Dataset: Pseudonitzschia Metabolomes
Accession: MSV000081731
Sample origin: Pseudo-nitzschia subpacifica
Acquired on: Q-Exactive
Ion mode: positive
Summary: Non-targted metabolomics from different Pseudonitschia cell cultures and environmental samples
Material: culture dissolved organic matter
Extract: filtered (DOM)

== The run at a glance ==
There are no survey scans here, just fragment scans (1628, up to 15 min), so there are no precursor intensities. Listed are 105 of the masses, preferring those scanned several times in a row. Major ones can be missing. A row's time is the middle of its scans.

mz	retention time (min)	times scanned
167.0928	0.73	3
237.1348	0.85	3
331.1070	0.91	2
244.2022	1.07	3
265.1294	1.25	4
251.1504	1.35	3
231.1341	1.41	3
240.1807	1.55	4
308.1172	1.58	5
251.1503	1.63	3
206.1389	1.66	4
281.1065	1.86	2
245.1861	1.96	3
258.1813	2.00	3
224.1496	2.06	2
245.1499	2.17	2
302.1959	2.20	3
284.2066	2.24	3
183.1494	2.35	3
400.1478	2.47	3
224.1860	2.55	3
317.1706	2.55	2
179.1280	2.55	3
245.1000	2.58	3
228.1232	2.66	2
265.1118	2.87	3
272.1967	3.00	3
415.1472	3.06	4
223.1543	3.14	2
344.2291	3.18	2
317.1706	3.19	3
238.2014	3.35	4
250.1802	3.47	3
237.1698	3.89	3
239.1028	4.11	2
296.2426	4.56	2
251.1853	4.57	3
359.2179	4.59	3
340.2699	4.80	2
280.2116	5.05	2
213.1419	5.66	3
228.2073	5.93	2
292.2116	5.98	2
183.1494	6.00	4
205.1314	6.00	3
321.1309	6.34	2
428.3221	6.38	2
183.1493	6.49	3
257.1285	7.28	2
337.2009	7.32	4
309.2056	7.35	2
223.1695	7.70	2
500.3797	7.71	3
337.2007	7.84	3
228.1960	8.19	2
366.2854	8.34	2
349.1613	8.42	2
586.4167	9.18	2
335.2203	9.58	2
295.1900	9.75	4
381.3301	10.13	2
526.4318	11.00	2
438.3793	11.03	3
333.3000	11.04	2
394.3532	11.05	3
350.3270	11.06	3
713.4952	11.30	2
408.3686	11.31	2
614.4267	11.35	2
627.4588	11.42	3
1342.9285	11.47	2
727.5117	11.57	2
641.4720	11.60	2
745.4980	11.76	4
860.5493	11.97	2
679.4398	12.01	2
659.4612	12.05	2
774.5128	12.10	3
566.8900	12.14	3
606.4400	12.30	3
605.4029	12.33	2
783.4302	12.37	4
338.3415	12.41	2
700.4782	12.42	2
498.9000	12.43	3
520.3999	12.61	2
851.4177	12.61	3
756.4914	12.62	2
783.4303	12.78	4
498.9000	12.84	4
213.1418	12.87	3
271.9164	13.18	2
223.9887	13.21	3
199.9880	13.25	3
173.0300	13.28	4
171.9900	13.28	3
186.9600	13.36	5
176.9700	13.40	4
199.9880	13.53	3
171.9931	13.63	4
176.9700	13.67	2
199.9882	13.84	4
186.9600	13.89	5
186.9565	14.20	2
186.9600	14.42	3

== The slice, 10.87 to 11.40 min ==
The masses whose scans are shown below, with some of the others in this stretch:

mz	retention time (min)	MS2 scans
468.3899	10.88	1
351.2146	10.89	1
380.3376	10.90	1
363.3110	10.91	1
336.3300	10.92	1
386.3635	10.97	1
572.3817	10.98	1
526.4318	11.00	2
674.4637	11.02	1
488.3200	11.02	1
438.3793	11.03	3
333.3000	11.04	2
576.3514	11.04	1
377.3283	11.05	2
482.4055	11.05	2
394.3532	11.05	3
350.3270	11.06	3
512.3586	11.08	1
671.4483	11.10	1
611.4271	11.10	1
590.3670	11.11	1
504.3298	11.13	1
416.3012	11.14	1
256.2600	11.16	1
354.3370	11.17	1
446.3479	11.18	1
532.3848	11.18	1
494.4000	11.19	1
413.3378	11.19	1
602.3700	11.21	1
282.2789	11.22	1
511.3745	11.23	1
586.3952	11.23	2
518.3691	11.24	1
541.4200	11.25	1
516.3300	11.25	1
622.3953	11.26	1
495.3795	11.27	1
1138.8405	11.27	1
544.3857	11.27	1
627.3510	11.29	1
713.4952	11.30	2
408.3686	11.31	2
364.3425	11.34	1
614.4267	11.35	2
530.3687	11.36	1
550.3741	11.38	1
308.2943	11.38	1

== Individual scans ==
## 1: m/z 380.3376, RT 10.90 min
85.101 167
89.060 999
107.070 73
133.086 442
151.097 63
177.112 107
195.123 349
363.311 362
[M+NH4]+ of C20H42O5; probably 3,6,9,12-Tetraoxatetracosan-1-ol, CCCCCCCCCCCCOCCOCCOCCOCCO or a near isomer. Class: Organooxygen compounds.
Assigned peaks:
85.101 = C6H13+
107.070 = C4H11O3+
151.097 = C6H15O4+
195.123 = C8H19O5+
363.311 = C20H43O5+

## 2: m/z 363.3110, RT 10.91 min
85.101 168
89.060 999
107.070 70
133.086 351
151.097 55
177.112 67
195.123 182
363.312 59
Comes out with scan 1, and the two masses fit one molecule, C20H42O5, as [M+NH4]+ there and [M+H]+ here. The ion is then C20H43O5+.
Assigned peaks:
85.101 = C6H13+
107.070 = C4H11O3+
151.097 = C6H15O4+
195.123 = C8H19O5+
363.312 = C20H43O5+ precursor

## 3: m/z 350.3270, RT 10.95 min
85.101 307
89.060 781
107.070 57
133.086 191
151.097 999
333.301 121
[M+NH4]+ of C19H40O4; a weak lead is 2-[2-(2-tridecoxyethoxy)ethoxy]ethanol, CCCCCCCCCCCCCOCCOCCOCCO or something close to it.
Assigned peaks:
85.101 = C6H13+
107.070 = C4H11O3+
151.097 = C6H15O4+
333.301 = C19H41O4+

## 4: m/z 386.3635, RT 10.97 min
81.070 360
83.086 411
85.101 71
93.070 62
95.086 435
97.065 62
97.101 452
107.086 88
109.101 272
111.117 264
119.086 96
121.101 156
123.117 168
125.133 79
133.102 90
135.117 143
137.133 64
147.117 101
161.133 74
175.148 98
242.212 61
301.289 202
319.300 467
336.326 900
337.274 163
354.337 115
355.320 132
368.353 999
Ion C23H48NO3+, likely [M+H]+ of C23H47NO3; structure open. Class: Fatty Acyls.
Assigned peaks:
81.070 = C6H9+
83.086 = C6H11+
85.101 = C6H13+
93.070 = C7H9+
95.086 = C7H11+
97.065 = C6H9O+
97.101 = C7H13+
107.086 = C8H11+
109.101 = C8H13+
111.117 = C8H15+
119.086 = C9H11+
121.101 = C9H13+
123.117 = C9H15+
125.133 = C9H17+
133.102 = C10H13+
135.117 = C10H15+
137.133 = C10H17+
147.117 = C11H15+
161.133 = C12H17+
175.148 = C13H19+
242.212 = C14H28NO2+
301.289 = C22H37+
319.300 = C22H39O+
336.326 = C22H42NO+
354.337 = C22H44NO2+
355.320 = C22H43O3+
368.353 = C23H46NO2+

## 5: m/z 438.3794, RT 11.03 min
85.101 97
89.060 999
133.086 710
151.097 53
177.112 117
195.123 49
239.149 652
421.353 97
Ion C23H52NO6+, likely [M+NH4]+ of C23H48O6; structure open. Class: Organooxygen compounds.
Structure candidates for C23H48O6 [M+NH4]+, most likely first:
2-[2-[2-[2-(2-tridecoxyethoxy)ethoxy]ethoxy]ethoxy]ethanol, CCCCCCCCCCCCCOCCOCCOCCOCCOCCO: 20%
CCCCCCCCCCCC(C)OCCOCCOCCOCCOCCO (in silico): 11%
something else: 69%
Assigned peaks:
85.101 = C6H13+
151.097 = C6H15O4+
195.123 = C8H19O5+
239.149 = C10H23O6+
421.353 = C23H49O6+

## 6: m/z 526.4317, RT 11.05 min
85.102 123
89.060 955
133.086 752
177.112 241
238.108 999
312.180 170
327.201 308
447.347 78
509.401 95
Ion C27H60NO8+, likely [M+NH4]+ of C27H56O8; structure open.
Structure candidates for C27H56O8 [M+NH4]+, most likely first:
CCCCCCCCCCCCCOCCOCCOCCOCCOCCOCCOCCO: 41%
CC(C)CCCCCCCCCCOCCOCCOCCOCCOCCOCCOCCO: 6%
something else: 53%
Assigned peaks:
85.102 = C6H13+
327.201 = C14H31O8+

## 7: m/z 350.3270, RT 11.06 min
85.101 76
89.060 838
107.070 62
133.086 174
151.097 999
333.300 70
Ion C19H44NO4+, likely [M+NH4]+ of C19H40O4; structure open.
Structure candidates for C19H40O4 [M+NH4]+, most likely first:
2-[2-(2-tridecoxyethoxy)ethoxy]ethanol, CCCCCCCCCCCCCOCCOCCOCCO: 50%
2-[2-(2-tridecan-2-yloxyethoxy)ethoxy]ethanol, CCCCCCCCCCCC(C)OCCOCCOCCO: 9%
something else: 41%
Assigned peaks:
85.101 = C6H13+
107.070 = C4H11O3+
151.097 = C6H15O4+
333.300 = C19H41O4+

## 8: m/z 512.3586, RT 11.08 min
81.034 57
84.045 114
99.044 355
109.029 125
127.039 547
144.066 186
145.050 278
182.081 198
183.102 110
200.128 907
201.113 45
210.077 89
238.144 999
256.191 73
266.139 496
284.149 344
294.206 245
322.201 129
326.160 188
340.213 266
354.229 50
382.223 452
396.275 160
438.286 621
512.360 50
Tentative composition C28H50NO7+.
Assigned peaks:
81.034 = C5H5O+
84.045 = C4H6NO+
99.044 = C5H7O2+
109.029 = C6H5O2+
127.039 = C6H7O3+
144.066 = C6H10NO3+
145.050 = C6H9O4+
182.081 = C9H12NO3+
183.102 = C10H15O3+
200.128 = C10H18NO3+
201.113 = C10H17O4+
210.077 = C10H12NO4+
238.144 = C13H20NO3+
256.191 = C14H26NO3+
266.139 = C14H20NO4+
284.149 = C14H22NO5+
294.206 = C17H28NO3+
322.201 = C18H28NO4+
326.160 = C16H24NO6+
340.213 = C18H30NO5+
354.229 = C19H32NO5+
382.223 = C20H32NO6+
396.275 = C22H38NO5+
438.286 = C24H40NO6+
512.360 = C28H50NO7+ precursor

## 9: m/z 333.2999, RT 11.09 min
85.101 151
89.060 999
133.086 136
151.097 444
Elutes with scan 3, and the two masses fit one molecule, C19H40O4, as [M+NH4]+ there and [M+H]+ here. [M+H]+ of C19H40O4; a weak lead is 2-[2-(2-tridecoxyethoxy)ethoxy]ethanol, CCCCCCCCCCCCCOCCOCCOCCO or something close to it.
Assigned peaks:
85.101 = C6H13+
151.097 = C6H15O4+

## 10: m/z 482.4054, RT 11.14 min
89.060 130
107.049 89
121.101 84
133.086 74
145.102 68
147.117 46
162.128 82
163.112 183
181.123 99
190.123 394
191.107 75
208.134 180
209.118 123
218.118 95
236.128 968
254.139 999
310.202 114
Ion formula C25H56NO7+; adduct and structure open. This scan alone may not settle the call.

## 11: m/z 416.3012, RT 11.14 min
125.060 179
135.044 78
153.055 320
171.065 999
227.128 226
Ion formula C22H42NO6+; adduct and structure open.
Assigned peaks:
125.060 = C7H9O2+
135.044 = C8H7O2+
153.055 = C8H9O3+
171.065 = C8H11O4+
227.128 = C12H19O4+

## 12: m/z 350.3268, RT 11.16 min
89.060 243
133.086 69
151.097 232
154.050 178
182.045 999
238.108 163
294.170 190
Ion formula C19H44NO4+; adduct and structure open.

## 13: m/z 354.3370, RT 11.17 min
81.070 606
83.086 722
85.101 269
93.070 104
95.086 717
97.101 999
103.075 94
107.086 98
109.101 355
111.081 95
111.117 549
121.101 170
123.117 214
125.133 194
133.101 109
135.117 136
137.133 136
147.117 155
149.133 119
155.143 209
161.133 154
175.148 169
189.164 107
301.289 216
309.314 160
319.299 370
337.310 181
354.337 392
Ion formula C22H44NO2+; adduct and structure open.
Assigned peaks:
81.070 = C6H9+
83.086 = C6H11+
85.101 = C6H13+
93.070 = C7H9+
95.086 = C7H11+
97.101 = C7H13+
103.075 = C5H11O2+
107.086 = C8H11+
109.101 = C8H13+
111.081 = C7H11O+
111.117 = C8H15+
121.101 = C9H13+
123.117 = C9H15+
125.133 = C9H17+
133.101 = C10H13+
135.117 = C10H15+
137.133 = C10H17+
147.117 = C11H15+
149.133 = C11H17+
155.143 = C10H19O+
161.133 = C12H17+
175.148 = C13H19+
189.164 = C14H21+
301.289 = C22H37+
309.314 = C21H41O+
319.299 = C22H39O+
337.310 = C22H41O2+
354.337 = C22H44NO2+ precursor

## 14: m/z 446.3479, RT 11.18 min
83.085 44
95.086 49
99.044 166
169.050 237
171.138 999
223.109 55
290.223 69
Ion formula C24H48NO6+; adduct and structure open.
Assigned peaks:
83.085 = C6H11+
95.086 = C7H11+
99.044 = C5H7O2+
169.050 = C8H9O4+
171.138 = C10H19O2+

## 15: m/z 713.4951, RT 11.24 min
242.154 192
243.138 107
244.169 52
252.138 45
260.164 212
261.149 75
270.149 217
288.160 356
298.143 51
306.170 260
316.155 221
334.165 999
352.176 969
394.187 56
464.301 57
Formula candidates: C38H69N2O10+, score 0.30.

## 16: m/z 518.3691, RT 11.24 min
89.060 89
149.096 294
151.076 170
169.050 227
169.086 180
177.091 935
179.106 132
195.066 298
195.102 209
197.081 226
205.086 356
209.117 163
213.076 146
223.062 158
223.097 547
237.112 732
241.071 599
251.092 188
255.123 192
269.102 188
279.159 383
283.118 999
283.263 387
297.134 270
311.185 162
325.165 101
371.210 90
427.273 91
Ion C27H52NO8+, likely [M+NH4]+ of C27H48O8; structure open.
Assigned peaks:
149.096 = C10H13O+
151.076 = C9H11O2+
169.050 = C8H9O4+
169.086 = C9H13O3+
177.091 = C11H13O2+
179.106 = C11H15O2+
195.066 = C10H11O4+
195.102 = C11H15O3+
197.081 = C10H13O4+
205.086 = C12H13O3+
209.117 = C12H17O3+
213.076 = C10H13O5+
223.097 = C12H15O4+
237.112 = C13H17O4+
241.071 = C11H13O6+
251.092 = C13H15O5+
255.123 = C13H19O5+
269.102 = C13H17O6+
279.159 = C16H23O4+
283.118 = C14H19O6+
283.263 = C18H35O2+

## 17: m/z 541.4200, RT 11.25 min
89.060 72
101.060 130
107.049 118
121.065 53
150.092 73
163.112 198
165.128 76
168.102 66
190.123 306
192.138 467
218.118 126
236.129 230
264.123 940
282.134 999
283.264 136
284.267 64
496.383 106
By mass alone: 168.102 C9H14NO2+, 165.128 C11H17O+, 163.112 C11H15O+, 150.092 C9H12NO+, 121.065 C8H9O+, 107.049 C7H7O+, 101.060 C5H9O2+, 89.060 C4H9O2+. Formula candidates: C30H57N2O6+, score 0.14.

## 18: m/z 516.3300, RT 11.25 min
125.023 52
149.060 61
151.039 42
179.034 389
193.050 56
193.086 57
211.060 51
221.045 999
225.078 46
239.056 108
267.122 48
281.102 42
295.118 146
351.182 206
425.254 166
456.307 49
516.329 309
By mass alone: 125.023 C6H5O3+. Formula candidates: C28H47NNaO6+, score 0.13.

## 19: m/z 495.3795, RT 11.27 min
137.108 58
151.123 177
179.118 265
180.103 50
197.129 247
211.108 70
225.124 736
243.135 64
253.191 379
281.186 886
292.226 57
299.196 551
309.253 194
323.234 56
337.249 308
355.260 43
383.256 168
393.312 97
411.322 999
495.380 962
Ion formula C28H51N2O5+; adduct and structure open.
Assigned peaks:
137.108 = C8H13N2+
151.123 = C9H15N2+
179.118 = C10H15N2O+
180.103 = C10H14NO2+
197.129 = C10H17N2O2+
211.108 = C10H15N2O3+
225.124 = C11H17N2O3+
243.135 = C11H19N2O4+
253.191 = C14H25N2O2+
281.186 = C15H25N2O3+
292.226 = C18H30NO2+
299.196 = C15H27N2O4+
309.253 = C18H33N2O2+
323.234 = C18H31N2O3+
337.249 = C19H33N2O3+
355.260 = C19H35N2O4+
383.256 = C20H35N2O5+
393.312 = C23H41N2O3+
411.322 = C23H43N2O4+
495.380 = C28H51N2O5+ precursor

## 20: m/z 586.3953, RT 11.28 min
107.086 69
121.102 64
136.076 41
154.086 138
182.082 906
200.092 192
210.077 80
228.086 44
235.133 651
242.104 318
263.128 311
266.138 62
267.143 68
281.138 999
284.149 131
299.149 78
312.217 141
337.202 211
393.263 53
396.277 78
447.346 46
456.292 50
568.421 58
Tentative composition C31H56NO9+.
Assigned peaks:
107.086 = C8H11+
121.102 = C9H13+
136.076 = C8H10NO+
154.086 = C8H12NO2+
182.082 = C9H12NO3+
200.092 = C9H14NO4+
210.077 = C10H12NO4+
228.086 = C10H14NO5+
235.133 = C14H19O3+
242.104 = C11H16NO5+
263.128 = C15H19O4+
266.138 = C14H20NO4+
281.138 = C15H21O5+
284.149 = C14H22NO5+
299.149 = C15H23O6+
312.217 = C17H30NO4+
337.202 = C19H29O5+
393.263 = C23H37O5+

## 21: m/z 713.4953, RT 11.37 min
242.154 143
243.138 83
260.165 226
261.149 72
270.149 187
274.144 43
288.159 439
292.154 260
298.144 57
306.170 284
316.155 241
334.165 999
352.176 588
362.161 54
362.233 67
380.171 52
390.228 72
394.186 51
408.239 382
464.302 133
Formula candidates: C38H69N2O10+, score 0.29.

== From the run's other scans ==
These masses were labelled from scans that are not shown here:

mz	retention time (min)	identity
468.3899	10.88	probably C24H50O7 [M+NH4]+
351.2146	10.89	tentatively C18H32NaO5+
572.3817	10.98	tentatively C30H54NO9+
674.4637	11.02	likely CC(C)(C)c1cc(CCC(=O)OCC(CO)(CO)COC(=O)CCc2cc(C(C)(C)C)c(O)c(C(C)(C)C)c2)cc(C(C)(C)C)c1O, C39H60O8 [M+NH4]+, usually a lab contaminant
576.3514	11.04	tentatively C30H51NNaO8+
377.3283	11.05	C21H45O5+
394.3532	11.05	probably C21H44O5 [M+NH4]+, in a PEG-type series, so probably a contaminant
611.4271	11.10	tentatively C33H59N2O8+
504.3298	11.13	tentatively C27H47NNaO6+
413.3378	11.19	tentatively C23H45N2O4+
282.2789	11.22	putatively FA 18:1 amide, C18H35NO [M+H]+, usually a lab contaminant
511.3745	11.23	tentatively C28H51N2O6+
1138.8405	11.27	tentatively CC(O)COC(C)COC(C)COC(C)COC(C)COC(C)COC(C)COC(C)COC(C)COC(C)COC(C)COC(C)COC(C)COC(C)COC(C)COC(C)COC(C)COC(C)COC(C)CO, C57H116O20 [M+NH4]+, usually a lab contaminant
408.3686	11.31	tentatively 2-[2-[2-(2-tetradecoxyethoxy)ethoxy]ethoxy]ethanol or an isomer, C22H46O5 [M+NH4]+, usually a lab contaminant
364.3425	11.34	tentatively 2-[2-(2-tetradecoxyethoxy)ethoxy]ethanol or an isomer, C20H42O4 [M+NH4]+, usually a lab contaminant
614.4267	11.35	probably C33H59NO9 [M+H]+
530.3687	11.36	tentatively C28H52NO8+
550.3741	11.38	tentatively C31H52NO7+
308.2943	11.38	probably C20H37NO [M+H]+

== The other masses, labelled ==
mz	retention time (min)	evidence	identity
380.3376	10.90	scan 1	likely 3,6,9,12-Tetraoxatetracosan-1-ol or an isomer, C20H42O5 [M+NH4]+, usually a lab contaminant
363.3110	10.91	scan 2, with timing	probably [M+H]+ of the molecule that gives 380.3376 (likely 3,6,9,12-Tetraoxatetracosan-1-ol or an isomer), usually a lab contaminant
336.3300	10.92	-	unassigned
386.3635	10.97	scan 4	probably C23H47NO3 [M+H]+
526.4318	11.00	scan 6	probably C27H56O8 [M+NH4]+, in a PEG-type series, so probably a contaminant
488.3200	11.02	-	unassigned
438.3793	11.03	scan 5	probably C23H48O6 [M+NH4]+, in a PEG-type series, so probably a contaminant
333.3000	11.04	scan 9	tentatively 2-[2-(2-tridecoxyethoxy)ethoxy]ethanol or an isomer, C19H40O4 [M+H]+, usually a lab contaminant
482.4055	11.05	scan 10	probably C25H56NO7+, in a PEG-type series, so probably a contaminant
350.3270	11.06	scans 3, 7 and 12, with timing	probably [M+NH4]+ of the molecule that gives 333.3000 (tentatively 2-[2-(2-tridecoxyethoxy)ethoxy]ethanol or an isomer), usually a lab contaminant
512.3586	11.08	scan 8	tentatively C28H50NO7+
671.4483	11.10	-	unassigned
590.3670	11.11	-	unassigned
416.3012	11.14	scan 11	C22H42NO6+
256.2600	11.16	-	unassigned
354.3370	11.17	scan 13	C22H44NO2+
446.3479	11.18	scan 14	C24H48NO6+
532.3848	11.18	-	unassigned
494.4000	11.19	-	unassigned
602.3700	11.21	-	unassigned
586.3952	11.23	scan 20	tentatively C31H56NO9+
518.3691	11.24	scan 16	probably C27H48O8 [M+NH4]+
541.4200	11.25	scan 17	unassigned
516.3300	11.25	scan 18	unassigned
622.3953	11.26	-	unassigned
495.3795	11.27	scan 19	C28H51N2O5+
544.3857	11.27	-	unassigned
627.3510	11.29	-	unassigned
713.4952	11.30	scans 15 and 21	unassigned

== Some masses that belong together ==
- At 10.90 min, 2 masses probably come from one molecule, likely 3,6,9,12-Tetraoxatetracosan-1-ol or an isomer (C20H42O5), usually a lab contaminant: 380.3376 [M+NH4]+ and 363.3110 [M+H]+.
- At 11.04 min, 2 masses probably come from one molecule, tentatively 2-[2-(2-tridecoxyethoxy)ethoxy]ethanol or an isomer (C19H40O4), usually a lab contaminant: 333.3000 [M+H]+ and 350.3270 [M+NH4]+.